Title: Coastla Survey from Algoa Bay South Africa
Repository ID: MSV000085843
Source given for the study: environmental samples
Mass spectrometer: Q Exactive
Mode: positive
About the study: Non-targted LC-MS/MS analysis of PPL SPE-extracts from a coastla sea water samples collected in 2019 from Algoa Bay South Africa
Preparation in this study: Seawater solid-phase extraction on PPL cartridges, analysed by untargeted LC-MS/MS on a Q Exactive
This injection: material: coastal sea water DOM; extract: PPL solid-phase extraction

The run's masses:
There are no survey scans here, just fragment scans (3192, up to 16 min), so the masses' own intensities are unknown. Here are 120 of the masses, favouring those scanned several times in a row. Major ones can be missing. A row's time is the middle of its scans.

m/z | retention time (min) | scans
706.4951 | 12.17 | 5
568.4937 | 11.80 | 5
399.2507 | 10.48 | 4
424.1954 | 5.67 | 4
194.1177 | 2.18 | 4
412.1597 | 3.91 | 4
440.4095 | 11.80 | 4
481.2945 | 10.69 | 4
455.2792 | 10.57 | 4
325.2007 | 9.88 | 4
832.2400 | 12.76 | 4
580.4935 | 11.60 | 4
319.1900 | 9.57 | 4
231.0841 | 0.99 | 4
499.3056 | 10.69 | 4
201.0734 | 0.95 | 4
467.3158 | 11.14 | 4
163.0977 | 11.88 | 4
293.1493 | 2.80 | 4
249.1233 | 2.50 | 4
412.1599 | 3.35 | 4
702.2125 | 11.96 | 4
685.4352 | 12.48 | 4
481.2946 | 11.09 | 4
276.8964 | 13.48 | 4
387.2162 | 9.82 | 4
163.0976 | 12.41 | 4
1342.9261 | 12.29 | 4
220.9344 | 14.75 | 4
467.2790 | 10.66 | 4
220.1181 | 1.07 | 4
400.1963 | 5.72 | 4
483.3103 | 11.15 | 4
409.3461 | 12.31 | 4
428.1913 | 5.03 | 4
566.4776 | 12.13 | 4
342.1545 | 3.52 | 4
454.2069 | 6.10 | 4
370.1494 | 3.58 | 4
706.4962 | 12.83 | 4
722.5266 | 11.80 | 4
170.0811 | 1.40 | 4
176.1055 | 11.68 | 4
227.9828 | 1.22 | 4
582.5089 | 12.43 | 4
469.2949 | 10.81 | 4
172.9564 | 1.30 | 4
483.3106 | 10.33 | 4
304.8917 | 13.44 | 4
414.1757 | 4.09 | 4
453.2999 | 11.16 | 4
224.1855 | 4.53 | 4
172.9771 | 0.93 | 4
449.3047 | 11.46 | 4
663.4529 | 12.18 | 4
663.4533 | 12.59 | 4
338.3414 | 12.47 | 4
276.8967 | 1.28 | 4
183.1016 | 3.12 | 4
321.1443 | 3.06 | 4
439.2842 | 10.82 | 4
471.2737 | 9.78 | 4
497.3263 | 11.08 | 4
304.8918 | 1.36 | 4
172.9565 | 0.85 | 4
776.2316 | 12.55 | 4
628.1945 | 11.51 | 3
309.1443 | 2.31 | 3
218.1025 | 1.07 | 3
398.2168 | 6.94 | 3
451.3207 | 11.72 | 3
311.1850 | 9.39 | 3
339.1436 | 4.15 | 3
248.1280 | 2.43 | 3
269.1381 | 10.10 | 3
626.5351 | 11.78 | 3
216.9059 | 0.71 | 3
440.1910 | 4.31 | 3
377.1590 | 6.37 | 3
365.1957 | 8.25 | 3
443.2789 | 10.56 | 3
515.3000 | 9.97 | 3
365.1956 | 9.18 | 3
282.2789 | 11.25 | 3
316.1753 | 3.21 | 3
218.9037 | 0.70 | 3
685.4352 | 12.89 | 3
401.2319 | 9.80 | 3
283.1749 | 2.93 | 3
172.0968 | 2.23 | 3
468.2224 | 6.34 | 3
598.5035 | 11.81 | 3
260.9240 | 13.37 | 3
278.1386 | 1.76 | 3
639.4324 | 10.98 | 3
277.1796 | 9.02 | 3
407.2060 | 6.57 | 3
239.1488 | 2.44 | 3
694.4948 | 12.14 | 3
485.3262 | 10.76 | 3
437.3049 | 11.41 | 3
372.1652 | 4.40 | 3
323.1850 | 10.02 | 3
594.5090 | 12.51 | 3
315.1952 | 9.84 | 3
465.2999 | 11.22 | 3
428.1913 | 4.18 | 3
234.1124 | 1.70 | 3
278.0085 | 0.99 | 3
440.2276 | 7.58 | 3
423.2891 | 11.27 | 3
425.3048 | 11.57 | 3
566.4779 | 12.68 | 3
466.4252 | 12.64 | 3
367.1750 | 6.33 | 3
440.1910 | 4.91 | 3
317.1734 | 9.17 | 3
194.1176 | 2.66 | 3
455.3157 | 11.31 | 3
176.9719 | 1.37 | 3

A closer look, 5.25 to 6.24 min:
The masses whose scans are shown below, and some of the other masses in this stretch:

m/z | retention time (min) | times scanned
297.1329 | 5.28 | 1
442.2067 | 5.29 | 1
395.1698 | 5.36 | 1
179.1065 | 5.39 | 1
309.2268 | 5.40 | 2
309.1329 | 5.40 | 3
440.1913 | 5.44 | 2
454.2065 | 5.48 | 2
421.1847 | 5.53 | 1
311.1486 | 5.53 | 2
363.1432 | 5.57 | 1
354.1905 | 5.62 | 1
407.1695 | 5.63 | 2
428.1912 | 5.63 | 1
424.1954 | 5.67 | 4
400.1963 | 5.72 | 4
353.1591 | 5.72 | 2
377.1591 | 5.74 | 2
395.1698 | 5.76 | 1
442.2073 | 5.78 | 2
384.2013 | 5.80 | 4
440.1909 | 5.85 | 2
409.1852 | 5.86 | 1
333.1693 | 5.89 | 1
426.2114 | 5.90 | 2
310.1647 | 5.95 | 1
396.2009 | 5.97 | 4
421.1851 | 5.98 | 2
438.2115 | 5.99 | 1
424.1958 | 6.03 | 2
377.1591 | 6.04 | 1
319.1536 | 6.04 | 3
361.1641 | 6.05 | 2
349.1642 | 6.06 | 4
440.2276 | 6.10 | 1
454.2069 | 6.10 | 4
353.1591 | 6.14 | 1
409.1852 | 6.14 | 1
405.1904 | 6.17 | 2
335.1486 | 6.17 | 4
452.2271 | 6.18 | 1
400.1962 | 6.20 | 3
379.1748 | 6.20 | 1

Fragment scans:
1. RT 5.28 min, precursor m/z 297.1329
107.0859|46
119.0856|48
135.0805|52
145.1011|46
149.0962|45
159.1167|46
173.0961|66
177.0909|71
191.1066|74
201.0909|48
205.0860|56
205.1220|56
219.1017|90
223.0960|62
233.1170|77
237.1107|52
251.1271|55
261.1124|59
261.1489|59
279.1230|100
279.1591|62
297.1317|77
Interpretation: Likely formula C15H20O6 ([M+H]+, ion C15H21O6+). Confidence 0.95.
Assigned peaks: 107.0859: C8H11+; 119.0856: C9H11+; 177.0909: C11H13O2+; 191.1066: C12H15O2+; 201.0909: C13H13O2+; 205.0860: C12H13O3+ (loss of C3H8O3); 205.1220: C13H17O2+ (loss of C2H4O4); 219.1017: C13H15O3+ (loss of C2H6O3); 223.0960: C12H15O4+ (loss of C3H6O2); 233.1170: C14H17O3+ (loss of CH2O2 + H2O); 251.1271: C14H19O4+ (loss of CH2O2); 261.1124: C15H17O4+ (loss of 2 H2O); 279.1230: C15H19O5+ (loss of H2O); 297.1317: precursor

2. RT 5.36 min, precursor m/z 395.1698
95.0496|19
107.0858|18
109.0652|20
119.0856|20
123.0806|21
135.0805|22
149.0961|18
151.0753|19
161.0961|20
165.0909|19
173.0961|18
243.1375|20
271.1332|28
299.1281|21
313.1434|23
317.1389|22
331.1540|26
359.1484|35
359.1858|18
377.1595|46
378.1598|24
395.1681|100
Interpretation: The ion is C20H27O8+. Confidence 1.00.
Assigned peaks: 95.0496: C6H7O+; 107.0858: C8H11+; 109.0652: C7H9O+; 119.0856: C9H11+; 151.0753: C9H11O2+; 165.0909: C10H13O2+; 243.1375: C16H19O2+; 271.1332: C17H19O3+; 299.1281: C18H19O4+; 313.1434: C19H21O4+; 317.1389: C18H21O5+ (loss of C2H6O3); 331.1540: C19H23O5+ (loss of CH2O2 + H2O); 359.1484: C20H23O6+ (loss of 2 H2O); 377.1595: C20H25O7+ (loss of H2O); 395.1681: precursor

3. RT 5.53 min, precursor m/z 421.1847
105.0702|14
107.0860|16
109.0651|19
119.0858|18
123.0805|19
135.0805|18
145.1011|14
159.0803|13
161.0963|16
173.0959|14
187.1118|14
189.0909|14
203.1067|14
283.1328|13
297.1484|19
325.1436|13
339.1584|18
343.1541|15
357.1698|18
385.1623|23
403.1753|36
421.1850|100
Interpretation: Likely formula C22H28O8 ([M+H]+, ion C22H29O8+). Confidence 0.92.
Assigned peaks: 105.0702: C8H9+; 107.0860: C8H11+; 109.0651: C7H9O+; 119.0858: C9H11+; 159.0803: C11H11O+; 189.0909: C12H13O2+; 203.1067: C13H15O2+; 283.1328: C18H19O3+; 297.1484: C19H21O3+; 325.1436: C20H21O4+; 339.1584: C21H23O4+; 343.1541: C20H23O5+ (loss of C2H6O3); 357.1698: C21H25O5+ (loss of CH2O2 + H2O); 403.1753: C22H27O7+ (loss of H2O); 421.1850: precursor

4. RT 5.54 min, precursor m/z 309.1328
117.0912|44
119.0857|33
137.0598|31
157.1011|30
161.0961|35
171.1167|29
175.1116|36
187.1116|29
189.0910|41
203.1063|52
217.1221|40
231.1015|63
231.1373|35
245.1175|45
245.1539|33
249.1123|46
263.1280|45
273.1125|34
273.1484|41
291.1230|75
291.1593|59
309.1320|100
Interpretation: The ion is C16H21O6+. Confidence 1.00.
Assigned peaks: 117.0912: C6H13O2+; 119.0857: C9H11+; 137.0598: C8H9O2+; 171.1167: C13H15+; 189.0910: C12H13O2+; 203.1063: C13H15O2+; 217.1221: C14H17O2+ (loss of C2H4O4); 231.1015: C14H15O3+ (loss of C2H6O3); 231.1373: C15H19O2+ (loss of CH2O4); 245.1175: C15H17O3+ (loss of CH2O2 + H2O); 249.1123: C14H17O4+ (loss of C2H4O2); 263.1280: C15H19O4+ (loss of CH2O2); 273.1125: C16H17O4+ (loss of 2 H2O); 291.1230: C16H19O5+ (loss of H2O); 309.1320: precursor

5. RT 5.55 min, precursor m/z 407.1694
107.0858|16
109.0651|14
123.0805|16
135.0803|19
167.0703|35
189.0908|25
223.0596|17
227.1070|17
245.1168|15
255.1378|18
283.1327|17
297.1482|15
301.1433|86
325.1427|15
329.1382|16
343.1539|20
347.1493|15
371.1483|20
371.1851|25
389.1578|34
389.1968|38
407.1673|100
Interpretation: Mass differences fit 2 H2O to 371.1483, CH2O2 + H2O to 343.1539, C6H10O5 to 245.1168, C6H12O6 to 227.1070. Fragments with one fitting formula: 167.0703 C9H11O3+, 109.0651 C7H9O+, 107.0858 C8H11+. No confident formula. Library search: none.

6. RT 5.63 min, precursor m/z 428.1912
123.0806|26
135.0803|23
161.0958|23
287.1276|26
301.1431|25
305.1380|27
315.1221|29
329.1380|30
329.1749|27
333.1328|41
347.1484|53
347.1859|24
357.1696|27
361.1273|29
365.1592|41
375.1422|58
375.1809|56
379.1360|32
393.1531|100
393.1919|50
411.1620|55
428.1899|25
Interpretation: Likely formula C20H26O9 ([M+NH4]+, ion C20H30NO9+). Confidence 0.95.
Assigned peaks: 287.1276: C17H19O4+; 301.1431: C18H21O4+; 305.1380: C17H21O5+; 315.1221: C18H19O5+; 329.1380: C19H21O5+; 333.1328: C18H21O6+; 347.1484: C19H23O6+; 361.1273: C19H21O7+; 365.1592: C19H25O7+ (loss of CH5NO2); 428.1899: precursor

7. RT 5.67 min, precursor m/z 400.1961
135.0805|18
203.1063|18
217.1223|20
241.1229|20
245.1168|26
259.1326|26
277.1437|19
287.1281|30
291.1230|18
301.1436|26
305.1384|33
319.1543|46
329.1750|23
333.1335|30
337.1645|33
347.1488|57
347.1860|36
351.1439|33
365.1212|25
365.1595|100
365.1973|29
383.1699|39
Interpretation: Likely formula C19H26O8 ([M+NH4]+, ion C19H30NO8+). Confidence 0.96.
Assigned peaks: 203.1063: C13H15O2+; 217.1223: C14H17O2+; 241.1229: C16H17O2+; 259.1326: C16H19O3+; 277.1437: C16H21O4+; 287.1281: C17H19O4+; 291.1230: C16H19O5+; 301.1436: C18H21O4+; 305.1384: C17H21O5+; 319.1543: C18H23O5+; 333.1335: C18H21O6+; 337.1645: C18H25O6+ (loss of CH5NO2); 347.1488: C19H23O6+ (loss of 2 H2O + NH3); 351.1439: C18H23O7+; 365.1595: C19H25O7+ (loss of H2O + NH3); 383.1699: C19H27O8+ (loss of NH3)

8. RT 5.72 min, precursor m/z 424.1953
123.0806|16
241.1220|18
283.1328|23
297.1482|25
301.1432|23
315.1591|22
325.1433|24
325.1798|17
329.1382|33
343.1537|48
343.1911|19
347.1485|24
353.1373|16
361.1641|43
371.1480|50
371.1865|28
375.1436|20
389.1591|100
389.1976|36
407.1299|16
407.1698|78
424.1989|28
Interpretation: Likely formula C21H26O8 ([M+NH4]+, ion C21H30NO8+). Confidence 0.93.
Assigned peaks: 241.1220: C16H17O2+; 283.1328: C18H19O3+; 297.1482: C19H21O3+; 301.1432: C18H21O4+; 315.1591: C19H23O4+; 325.1433: C20H21O4+; 329.1382: C19H21O5+; 343.1537: C20H23O5+; 347.1485: C19H23O6+ (loss of C2H7NO2); 361.1641: C20H25O6+ (loss of CH5NO2); 371.1480: C21H23O6+ (loss of 2 H2O + NH3); 375.1436: C20H23O7+; 389.1591: C21H25O7+ (loss of H2O + NH3); 407.1698: C21H27O8+ (loss of NH3); 424.1989: precursor

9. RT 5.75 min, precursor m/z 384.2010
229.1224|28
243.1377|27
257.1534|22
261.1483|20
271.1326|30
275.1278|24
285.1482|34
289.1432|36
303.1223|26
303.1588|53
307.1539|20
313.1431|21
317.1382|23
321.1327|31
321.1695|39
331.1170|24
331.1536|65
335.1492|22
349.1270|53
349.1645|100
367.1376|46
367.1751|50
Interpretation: Likely formula C19H26O7 ([M+NH4]+, ion C19H30NO7+). Confidence 0.96.
Assigned peaks: 243.1377: C16H19O2+; 257.1534: C17H21O2+; 261.1483: C16H21O3+; 271.1326: C17H19O3+; 275.1278: C16H19O4+; 285.1482: C18H21O3+; 289.1432: C17H21O4+; 303.1223: C17H19O5+; 303.1588: C18H23O4+; 307.1539: C17H23O5+ (loss of C2H7NO2); 313.1431: C19H21O4+; 317.1382: C18H21O5+; 321.1327: C17H21O6+; 321.1695: C18H25O5+ (loss of CH5NO2); 331.1536: C19H23O5+ (loss of 2 H2O + NH3); 335.1492: C18H23O6+; 349.1645: C19H25O6+ (loss of H2O + NH3); 367.1751: C19H27O7+ (loss of NH3)

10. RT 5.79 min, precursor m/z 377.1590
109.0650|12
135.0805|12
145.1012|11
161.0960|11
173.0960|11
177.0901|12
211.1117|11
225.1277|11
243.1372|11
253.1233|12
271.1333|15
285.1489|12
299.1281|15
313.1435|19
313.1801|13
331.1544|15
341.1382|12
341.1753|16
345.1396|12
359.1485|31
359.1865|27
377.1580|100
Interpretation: Likely formula C20H24O7 ([M+H]+, ion C20H25O7+). Confidence 0.76.
Assigned peaks: 109.0650: C7H9O+; 177.0901: C11H13O2+; 211.1117: C15H15O+; 225.1277: C16H17O+; 243.1372: C16H19O2+; 253.1233: C17H17O2+; 271.1333: C17H19O3+; 285.1489: C18H21O3+ (loss of C2H4O4); 299.1281: C18H19O4+ (loss of C2H6O3); 313.1435: C19H21O4+ (loss of CH2O2 + H2O); 331.1544: C19H23O5+ (loss of CH2O2); 341.1382: C20H21O5+ (loss of 2 H2O); 359.1485: C20H23O6+ (loss of H2O); 377.1580: precursor

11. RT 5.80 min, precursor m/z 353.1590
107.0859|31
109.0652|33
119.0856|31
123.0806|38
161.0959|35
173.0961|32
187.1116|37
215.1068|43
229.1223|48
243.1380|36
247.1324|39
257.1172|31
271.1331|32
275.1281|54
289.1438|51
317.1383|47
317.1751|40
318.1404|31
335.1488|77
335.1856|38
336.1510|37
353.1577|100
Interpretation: The ion is C18H25O7+. Confidence 1.00.
Assigned peaks: 107.0859: C8H11+; 109.0652: C7H9O+; 119.0856: C9H11+; 215.1068: C14H15O2+; 229.1223: C15H17O2+; 243.1380: C16H19O2+; 247.1324: C15H19O3+; 257.1172: C16H17O3+; 271.1331: C17H19O3+; 275.1281: C16H19O4+ (loss of C2H6O3); 289.1438: C17H21O4+ (loss of CH2O2 + H2O); 317.1383: C18H21O5+ (loss of 2 H2O); 335.1488: C18H23O6+ (loss of H2O); 353.1577: precursor

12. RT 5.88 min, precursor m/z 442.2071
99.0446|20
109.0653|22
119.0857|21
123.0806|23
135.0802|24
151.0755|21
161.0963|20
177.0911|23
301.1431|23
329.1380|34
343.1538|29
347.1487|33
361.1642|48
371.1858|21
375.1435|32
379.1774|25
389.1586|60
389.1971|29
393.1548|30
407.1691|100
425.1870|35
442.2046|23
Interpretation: Likely formula C21H28O9 ([M+NH4]+, ion C21H32NO9+). Confidence 0.92.
Assigned peaks: 99.0446: C5H7O2+; 109.0653: C7H9O+; 119.0857: C9H11+; 151.0755: C9H11O2+; 177.0911: C11H13O2+; 301.1431: C18H21O4+; 329.1380: C19H21O5+; 343.1538: C20H23O5+; 347.1487: C19H23O6+; 361.1642: C20H25O6+; 375.1435: C20H23O7+; 389.1586: C21H25O7+ (loss of 2 H2O + NH3); 393.1548: C20H25O8+; 407.1691: C21H27O8+ (loss of H2O + NH3); 442.2046: precursor

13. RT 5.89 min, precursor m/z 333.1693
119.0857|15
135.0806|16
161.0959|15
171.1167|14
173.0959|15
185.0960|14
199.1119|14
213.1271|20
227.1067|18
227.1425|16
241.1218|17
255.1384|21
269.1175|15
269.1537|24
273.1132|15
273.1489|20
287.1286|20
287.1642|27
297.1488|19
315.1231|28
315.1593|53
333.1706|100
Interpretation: The ion is C19H25O5+. Confidence 1.00.
Assigned peaks: 119.0857: C9H11+; 171.1167: C13H15+; 185.0960: C13H13O+; 199.1119: C14H15O+; 213.1271: C15H17O+; 227.1067: C15H15O2+; 227.1425: C16H19O+; 241.1218: C16H17O2+ (loss of C3H8O3); 255.1384: C17H19O2+ (loss of C2H6O3); 269.1175: C17H17O3+; 269.1537: C18H21O2+ (loss of CH2O2 + H2O); 273.1489: C17H21O3+ (loss of C2H4O2); 287.1286: C17H19O4+ (loss of C2H6O); 287.1642: C18H23O3+ (loss of CH2O2); 297.1488: C19H21O3+ (loss of 2 H2O); 315.1593: C19H23O4+ (loss of H2O); 333.1706: precursor

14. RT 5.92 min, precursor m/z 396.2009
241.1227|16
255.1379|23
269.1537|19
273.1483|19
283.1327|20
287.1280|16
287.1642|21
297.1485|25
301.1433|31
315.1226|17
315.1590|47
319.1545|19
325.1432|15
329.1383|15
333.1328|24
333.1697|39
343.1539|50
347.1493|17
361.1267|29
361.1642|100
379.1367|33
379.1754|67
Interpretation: Likely formula C20H26O7 ([M+NH4]+, ion C20H30NO7+). Confidence 0.97.
Assigned peaks: 255.1379: C17H19O2+; 269.1537: C18H21O2+; 273.1483: C17H21O3+; 283.1327: C18H19O3+; 287.1280: C17H19O4+; 287.1642: C18H23O3+; 297.1485: C19H21O3+; 301.1433: C18H21O4+; 315.1226: C18H19O5+; 315.1590: C19H23O4+; 319.1545: C18H23O5+ (loss of C2H7NO2); 325.1432: C20H21O4+; 329.1383: C19H21O5+; 333.1328: C18H21O6+; 333.1697: C19H25O5+ (loss of CH5NO2); 343.1539: C20H23O5+ (loss of 2 H2O + NH3); 347.1493: C19H23O6+; 361.1642: C20H25O6+ (loss of H2O + NH3); 379.1754: C20H27O7+ (loss of NH3)

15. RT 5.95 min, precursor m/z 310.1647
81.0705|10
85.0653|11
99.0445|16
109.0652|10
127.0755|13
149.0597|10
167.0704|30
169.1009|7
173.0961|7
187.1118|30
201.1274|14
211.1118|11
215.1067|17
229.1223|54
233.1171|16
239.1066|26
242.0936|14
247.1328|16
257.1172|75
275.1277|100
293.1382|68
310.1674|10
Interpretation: Level 3: related to the [M+NH4]+ ion of Ambrosic acid, C=C(C(=O)O)C1CC2(C)C(=O)CCC23OC1CC3C, with +CO (+27.9949 Da). So [M+NH4]+ of C16H20O5. The scaffold is a hypothesis.
Assigned peaks: 81.0705: C6H9+; 85.0653: C5H9O+; 99.0445: C5H7O2+; 109.0652: C7H9O+; 127.0755: C7H11O2+; 169.1009: C13H13+; 201.1274: C14H17O+; 211.1118: C15H15O+; 215.1067: C14H15O2+; 229.1223: C15H17O2+; 239.1066: C16H15O2+; 247.1328: C15H19O3+ (loss of CH5NO2); 257.1172: C16H17O3+ (loss of 2 H2O + NH3); 275.1277: C16H19O4+ (loss of H2O + NH3); 293.1382: C16H21O5+ (loss of NH3); 310.1674: precursor

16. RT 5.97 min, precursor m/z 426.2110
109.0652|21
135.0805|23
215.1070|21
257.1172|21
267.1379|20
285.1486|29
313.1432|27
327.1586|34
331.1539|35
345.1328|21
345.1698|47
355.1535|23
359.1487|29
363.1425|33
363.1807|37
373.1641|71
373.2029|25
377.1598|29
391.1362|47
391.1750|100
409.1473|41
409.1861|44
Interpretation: Likely formula C21H28O8 ([M+NH4]+, ion C21H32NO8+). Confidence 0.94.
Assigned peaks: 109.0652: C7H9O+; 215.1070: C14H15O2+; 267.1379: C18H19O2+; 285.1486: C18H21O3+; 313.1432: C19H21O4+; 327.1586: C20H23O4+; 331.1539: C19H23O5+; 345.1328: C19H21O6+; 345.1698: C20H25O5+; 355.1535: C21H23O5+; 359.1487: C20H23O6+; 363.1807: C20H27O6+ (loss of CH5NO2); 373.1641: C21H25O6+ (loss of 2 H2O + NH3); 377.1598: C20H25O7+; 391.1750: C21H27O7+ (loss of H2O + NH3); 409.1861: C21H29O8+ (loss of NH3)

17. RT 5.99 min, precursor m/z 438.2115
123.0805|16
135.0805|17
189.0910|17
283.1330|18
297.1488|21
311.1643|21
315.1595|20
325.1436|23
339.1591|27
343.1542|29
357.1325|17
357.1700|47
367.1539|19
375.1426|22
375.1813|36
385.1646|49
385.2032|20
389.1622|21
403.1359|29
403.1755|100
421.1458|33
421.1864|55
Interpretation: Likely formula C22H28O8 ([M+NH4]+, ion C22H32NO8+). Confidence 0.95.
Assigned peaks: 189.0910: C12H13O2+; 297.1488: C19H21O3+; 311.1643: C20H23O3+; 315.1595: C19H23O4+; 325.1436: C20H21O4+; 339.1591: C21H23O4+; 343.1542: C20H23O5+; 357.1325: C20H21O6+; 357.1700: C21H25O5+; 367.1539: C22H23O5+; 375.1813: C21H27O6+ (loss of CH5NO2); 385.1646: C22H25O6+ (loss of 2 H2O + NH3); 403.1755: C22H27O7+ (loss of H2O + NH3); 421.1864: C22H29O8+ (loss of NH3)

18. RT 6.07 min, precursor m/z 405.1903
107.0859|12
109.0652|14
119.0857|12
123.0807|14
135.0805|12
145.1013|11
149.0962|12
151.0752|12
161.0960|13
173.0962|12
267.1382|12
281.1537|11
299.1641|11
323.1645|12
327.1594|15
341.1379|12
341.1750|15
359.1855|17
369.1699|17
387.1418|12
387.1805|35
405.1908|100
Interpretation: The ion is C22H29O7+. Confidence 1.00.
Assigned peaks: 107.0859: C8H11+; 109.0652: C7H9O+; 119.0857: C9H11+; 151.0752: C9H11O2+; 267.1382: C18H19O2+; 281.1537: C19H21O2+; 299.1641: C19H23O3+; 323.1645: C21H23O3+; 327.1594: C20H23O4+ (loss of C2H6O3); 341.1379: C20H21O5+; 341.1750: C21H25O4+ (loss of CH2O2 + H2O); 359.1855: C21H27O5+ (loss of CH2O2); 369.1699: C22H25O5+ (loss of 2 H2O); 387.1805: C22H27O6+ (loss of H2O); 405.1908: precursor

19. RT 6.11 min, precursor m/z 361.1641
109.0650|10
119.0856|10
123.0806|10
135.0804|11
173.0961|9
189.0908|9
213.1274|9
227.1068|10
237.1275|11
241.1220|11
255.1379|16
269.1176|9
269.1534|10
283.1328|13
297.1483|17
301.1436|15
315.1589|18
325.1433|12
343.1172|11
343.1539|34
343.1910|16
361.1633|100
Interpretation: The ion is C20H25O6+. Confidence 1.00.
Assigned peaks: 109.0650: C7H9O+; 119.0856: C9H11+; 189.0908: C12H13O2+; 213.1274: C15H17O+; 227.1068: C15H15O2+; 237.1275: C17H17O+; 241.1220: C16H17O2+; 255.1379: C17H19O2+; 269.1176: C17H17O3+ (loss of C3H8O3); 269.1534: C18H21O2+ (loss of C2H4O4); 283.1328: C18H19O3+ (loss of C2H6O3); 297.1483: C19H21O3+ (loss of CH2O2 + H2O); 301.1436: C18H21O4+ (loss of C2H4O2); 315.1589: C19H23O4+ (loss of CH2O2); 325.1433: C20H21O4+ (loss of 2 H2O); 343.1539: C20H23O5+ (loss of H2O); 361.1633: precursor

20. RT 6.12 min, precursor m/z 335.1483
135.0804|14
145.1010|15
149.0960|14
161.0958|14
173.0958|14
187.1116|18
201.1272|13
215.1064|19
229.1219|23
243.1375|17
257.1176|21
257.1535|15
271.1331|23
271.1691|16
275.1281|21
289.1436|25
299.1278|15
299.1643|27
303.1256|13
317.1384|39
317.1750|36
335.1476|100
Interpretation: The ion is C18H23O6+. Confidence 0.99.
Assigned peaks: 201.1272: C14H17O+; 215.1064: C14H15O2+; 229.1219: C15H17O2+; 243.1375: C16H19O2+ (loss of C2H4O4); 257.1176: C16H17O3+ (loss of C2H6O3); 257.1535: C17H21O2+ (loss of CH2O4); 271.1331: C17H19O3+ (loss of CH2O2 + H2O); 275.1281: C16H19O4+ (loss of C2H4O2); 289.1436: C17H21O4+ (loss of CH2O2); 299.1278: C18H19O4+ (loss of 2 H2O); 317.1384: C18H21O5+ (loss of H2O); 335.1476: precursor

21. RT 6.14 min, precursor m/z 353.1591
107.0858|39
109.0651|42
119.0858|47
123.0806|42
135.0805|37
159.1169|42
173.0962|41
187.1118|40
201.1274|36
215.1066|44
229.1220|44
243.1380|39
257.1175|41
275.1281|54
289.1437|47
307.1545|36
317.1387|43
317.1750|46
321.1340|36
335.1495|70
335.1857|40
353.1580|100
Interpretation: The ion is C18H25O7+. Confidence 1.00.
Assigned peaks: 107.0858: C8H11+; 109.0651: C7H9O+; 119.0858: C9H11+; 201.1274: C14H17O+; 215.1066: C14H15O2+; 229.1220: C15H17O2+; 243.1380: C16H19O2+; 257.1175: C16H17O3+; 275.1281: C16H19O4+ (loss of C2H6O3); 289.1437: C17H21O4+ (loss of CH2O2 + H2O); 307.1545: C17H23O5+ (loss of CH2O2); 317.1387: C18H21O5+ (loss of 2 H2O); 321.1340: C17H21O6+ (loss of CH4O); 335.1495: C18H23O6+ (loss of H2O); 353.1580: precursor

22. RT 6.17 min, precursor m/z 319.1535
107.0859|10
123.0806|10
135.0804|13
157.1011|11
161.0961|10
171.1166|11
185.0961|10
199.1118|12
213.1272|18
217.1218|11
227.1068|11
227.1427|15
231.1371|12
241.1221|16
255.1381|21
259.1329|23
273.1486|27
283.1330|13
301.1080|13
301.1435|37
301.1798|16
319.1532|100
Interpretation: The ion is C18H23O5+. Confidence 1.00.
Assigned peaks: 107.0859: C8H11+; 171.1166: C13H15+; 185.0961: C13H13O+; 199.1118: C14H15O+; 213.1272: C15H17O+; 217.1218: C14H17O2+; 227.1068: C15H15O2+ (loss of C3H8O3); 227.1427: C16H19O+ (loss of C2H4O4); 231.1371: C15H19O2+ (loss of C3H4O3); 241.1221: C16H17O2+ (loss of C2H6O3); 255.1381: C17H19O2+ (loss of CH2O2 + H2O); 259.1329: C16H19O3+ (loss of C2H4O2); 273.1486: C17H21O3+ (loss of CH2O2); 283.1330: C18H19O3+ (loss of 2 H2O); 301.1435: C18H21O4+ (loss of H2O); 319.1532: precursor

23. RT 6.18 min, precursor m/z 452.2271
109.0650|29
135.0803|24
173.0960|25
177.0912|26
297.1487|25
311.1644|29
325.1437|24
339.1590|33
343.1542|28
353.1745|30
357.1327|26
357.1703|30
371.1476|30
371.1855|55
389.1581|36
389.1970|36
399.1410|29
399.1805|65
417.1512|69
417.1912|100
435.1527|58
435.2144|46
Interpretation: Likely formula C23H30O8 ([M+NH4]+, ion C23H34NO8+). Confidence 0.93.
Assigned peaks: 109.0650: C7H9O+; 177.0912: C11H13O2+; 311.1644: C20H23O3+; 325.1437: C20H21O4+; 339.1590: C21H23O4+; 343.1542: C20H23O5+; 353.1745: C22H25O4+; 357.1327: C20H21O6+; 357.1703: C21H25O5+; 371.1855: C22H27O5+; 389.1970: C22H29O6+ (loss of CH5NO2); 399.1805: C23H27O6+ (loss of 2 H2O + NH3); 417.1912: C23H29O7+ (loss of H2O + NH3)

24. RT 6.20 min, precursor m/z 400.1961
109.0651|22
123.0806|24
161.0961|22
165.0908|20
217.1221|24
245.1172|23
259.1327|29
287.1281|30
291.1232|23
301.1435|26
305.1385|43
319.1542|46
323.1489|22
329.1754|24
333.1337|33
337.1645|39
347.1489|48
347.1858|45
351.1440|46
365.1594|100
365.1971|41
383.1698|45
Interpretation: Likely formula C19H26O8 ([M+NH4]+, ion C19H30NO8+). Confidence 0.95.
Assigned peaks: 109.0651: C7H9O+; 165.0908: C10H13O2+; 217.1221: C14H17O2+; 259.1327: C16H19O3+; 287.1281: C17H19O4+; 291.1232: C16H19O5+; 301.1435: C18H21O4+; 305.1385: C17H21O5+; 319.1542: C18H23O5+; 323.1489: C17H23O6+ (loss of C2H7NO2); 333.1337: C18H21O6+; 337.1645: C18H25O6+ (loss of CH5NO2); 347.1489: C19H23O6+ (loss of 2 H2O + NH3); 351.1440: C18H23O7+; 365.1594: C19H25O7+ (loss of H2O + NH3); 383.1698: C19H27O8+ (loss of NH3)

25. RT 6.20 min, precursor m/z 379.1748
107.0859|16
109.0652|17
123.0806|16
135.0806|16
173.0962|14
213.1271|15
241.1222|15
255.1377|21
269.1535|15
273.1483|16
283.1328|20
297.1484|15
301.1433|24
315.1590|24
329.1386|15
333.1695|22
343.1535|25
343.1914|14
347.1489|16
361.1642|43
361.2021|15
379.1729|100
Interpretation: The ion is C20H27O7+. Confidence 1.00.
Assigned peaks: 107.0859: C8H11+; 109.0652: C7H9O+; 213.1271: C15H17O+; 241.1222: C16H17O2+; 255.1377: C17H19O2+; 269.1535: C18H21O2+; 273.1483: C17H21O3+; 283.1328: C18H19O3+; 297.1484: C19H21O3+; 301.1433: C18H21O4+ (loss of C2H6O3); 315.1590: C19H23O4+ (loss of CH2O2 + H2O); 329.1386: C19H21O5+; 333.1695: C19H25O5+ (loss of CH2O2); 343.1535: C20H23O5+ (loss of 2 H2O); 347.1489: C19H23O6+ (loss of CH4O); 361.1642: C20H25O6+ (loss of H2O); 379.1729: precursor

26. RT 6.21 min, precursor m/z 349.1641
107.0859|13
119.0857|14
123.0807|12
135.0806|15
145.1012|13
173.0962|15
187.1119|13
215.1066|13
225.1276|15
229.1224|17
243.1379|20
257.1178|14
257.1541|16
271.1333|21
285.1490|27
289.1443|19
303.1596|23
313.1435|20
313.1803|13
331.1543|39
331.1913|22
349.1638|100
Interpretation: The ion is C19H25O6+. Confidence 1.00.
Assigned peaks: 107.0859: C8H11+; 119.0857: C9H11+; 215.1066: C14H15O2+; 225.1276: C16H17O+; 229.1224: C15H17O2+; 243.1379: C16H19O2+; 257.1178: C16H17O3+ (loss of C3H8O3); 257.1541: C17H21O2+ (loss of C2H4O4); 271.1333: C17H19O3+ (loss of C2H6O3); 285.1490: C18H21O3+ (loss of CH2O2 + H2O); 289.1443: C17H21O4+ (loss of C2H4O2); 303.1596: C18H23O4+ (loss of CH2O2); 313.1435: C19H21O4+ (loss of 2 H2O); 331.1543: C19H23O5+ (loss of H2O); 349.1638: precursor

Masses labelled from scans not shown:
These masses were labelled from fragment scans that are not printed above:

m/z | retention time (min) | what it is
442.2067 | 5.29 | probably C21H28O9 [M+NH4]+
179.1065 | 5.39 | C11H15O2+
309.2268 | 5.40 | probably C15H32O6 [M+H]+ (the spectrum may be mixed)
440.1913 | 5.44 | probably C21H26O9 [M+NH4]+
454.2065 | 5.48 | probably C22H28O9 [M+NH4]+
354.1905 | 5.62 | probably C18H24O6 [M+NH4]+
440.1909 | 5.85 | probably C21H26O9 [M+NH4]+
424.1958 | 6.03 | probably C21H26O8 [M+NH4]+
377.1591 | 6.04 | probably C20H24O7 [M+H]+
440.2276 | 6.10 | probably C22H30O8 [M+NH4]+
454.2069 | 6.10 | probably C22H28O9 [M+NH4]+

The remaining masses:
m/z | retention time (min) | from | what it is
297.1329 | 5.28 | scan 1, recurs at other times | probably C15H20O6 [M+H]+ (perhaps background, or a peak's tail)
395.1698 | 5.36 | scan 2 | C20H27O8+
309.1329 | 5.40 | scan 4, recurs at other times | C16H21O6+ (perhaps background, or a peak's tail)
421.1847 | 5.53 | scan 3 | probably C22H28O8 [M+H]+
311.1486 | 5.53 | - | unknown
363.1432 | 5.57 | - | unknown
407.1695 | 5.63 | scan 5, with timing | probably [M+H]+ of the molecule that gives 424.1954 (C21H26O8)
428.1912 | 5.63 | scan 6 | probably C20H26O9 [M+NH4]+
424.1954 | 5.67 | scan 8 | probably C21H26O8 [M+NH4]+
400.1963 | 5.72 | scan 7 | probably C19H26O8 [M+NH4]+
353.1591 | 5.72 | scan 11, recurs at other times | C18H25O7+ (perhaps background, or a peak's tail)
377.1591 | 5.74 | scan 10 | probably C20H24O7 [M+H]+
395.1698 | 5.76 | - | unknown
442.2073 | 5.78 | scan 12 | probably C21H28O9 [M+NH4]+
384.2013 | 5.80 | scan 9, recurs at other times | probably C19H26O7 [M+NH4]+ (perhaps background, or a peak's tail)
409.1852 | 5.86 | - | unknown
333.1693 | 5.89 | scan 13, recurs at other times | C19H25O5+ (perhaps background, or a peak's tail)
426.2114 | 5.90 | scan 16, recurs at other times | probably C21H28O8 [M+NH4]+ (perhaps background, or a peak's tail)
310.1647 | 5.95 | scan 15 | probably C16H20O5 [M+NH4]+
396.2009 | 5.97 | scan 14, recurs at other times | probably C20H26O7 [M+NH4]+ (perhaps background, or a peak's tail)
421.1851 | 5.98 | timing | probably [M+H]+ of the molecule that gives 438.2115 (C22H28O8)
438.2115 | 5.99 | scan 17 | probably C22H28O8 [M+NH4]+
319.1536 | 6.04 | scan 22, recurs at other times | C18H23O5+ (perhaps background, or a peak's tail)
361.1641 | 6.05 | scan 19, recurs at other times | C20H25O6+ (perhaps background, or a peak's tail)
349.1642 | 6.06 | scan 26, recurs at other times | C19H25O6+ (perhaps background, or a peak's tail)
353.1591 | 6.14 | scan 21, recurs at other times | C18H25O7+ (perhaps background, or a peak's tail)
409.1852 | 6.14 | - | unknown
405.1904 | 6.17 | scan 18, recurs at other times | C22H29O7+ (perhaps background, or a peak's tail)
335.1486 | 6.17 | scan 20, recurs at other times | C18H23O6+ (perhaps background, or a peak's tail)
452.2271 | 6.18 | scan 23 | probably C23H30O8 [M+NH4]+
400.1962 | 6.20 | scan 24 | probably C19H26O8 [M+NH4]+
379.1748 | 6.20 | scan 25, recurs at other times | C20H27O7+ (perhaps background, or a peak's tail)

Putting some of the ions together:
- At 5.67 min, 2 masses probably come from one molecule, C21H26O8: 424.1954 [M+NH4]+ and 407.1695 [M+H]+.
- At 5.99 min, 2 masses probably come from one molecule, C22H28O8: 438.2115 [M+NH4]+ and 421.1851 [M+H]+.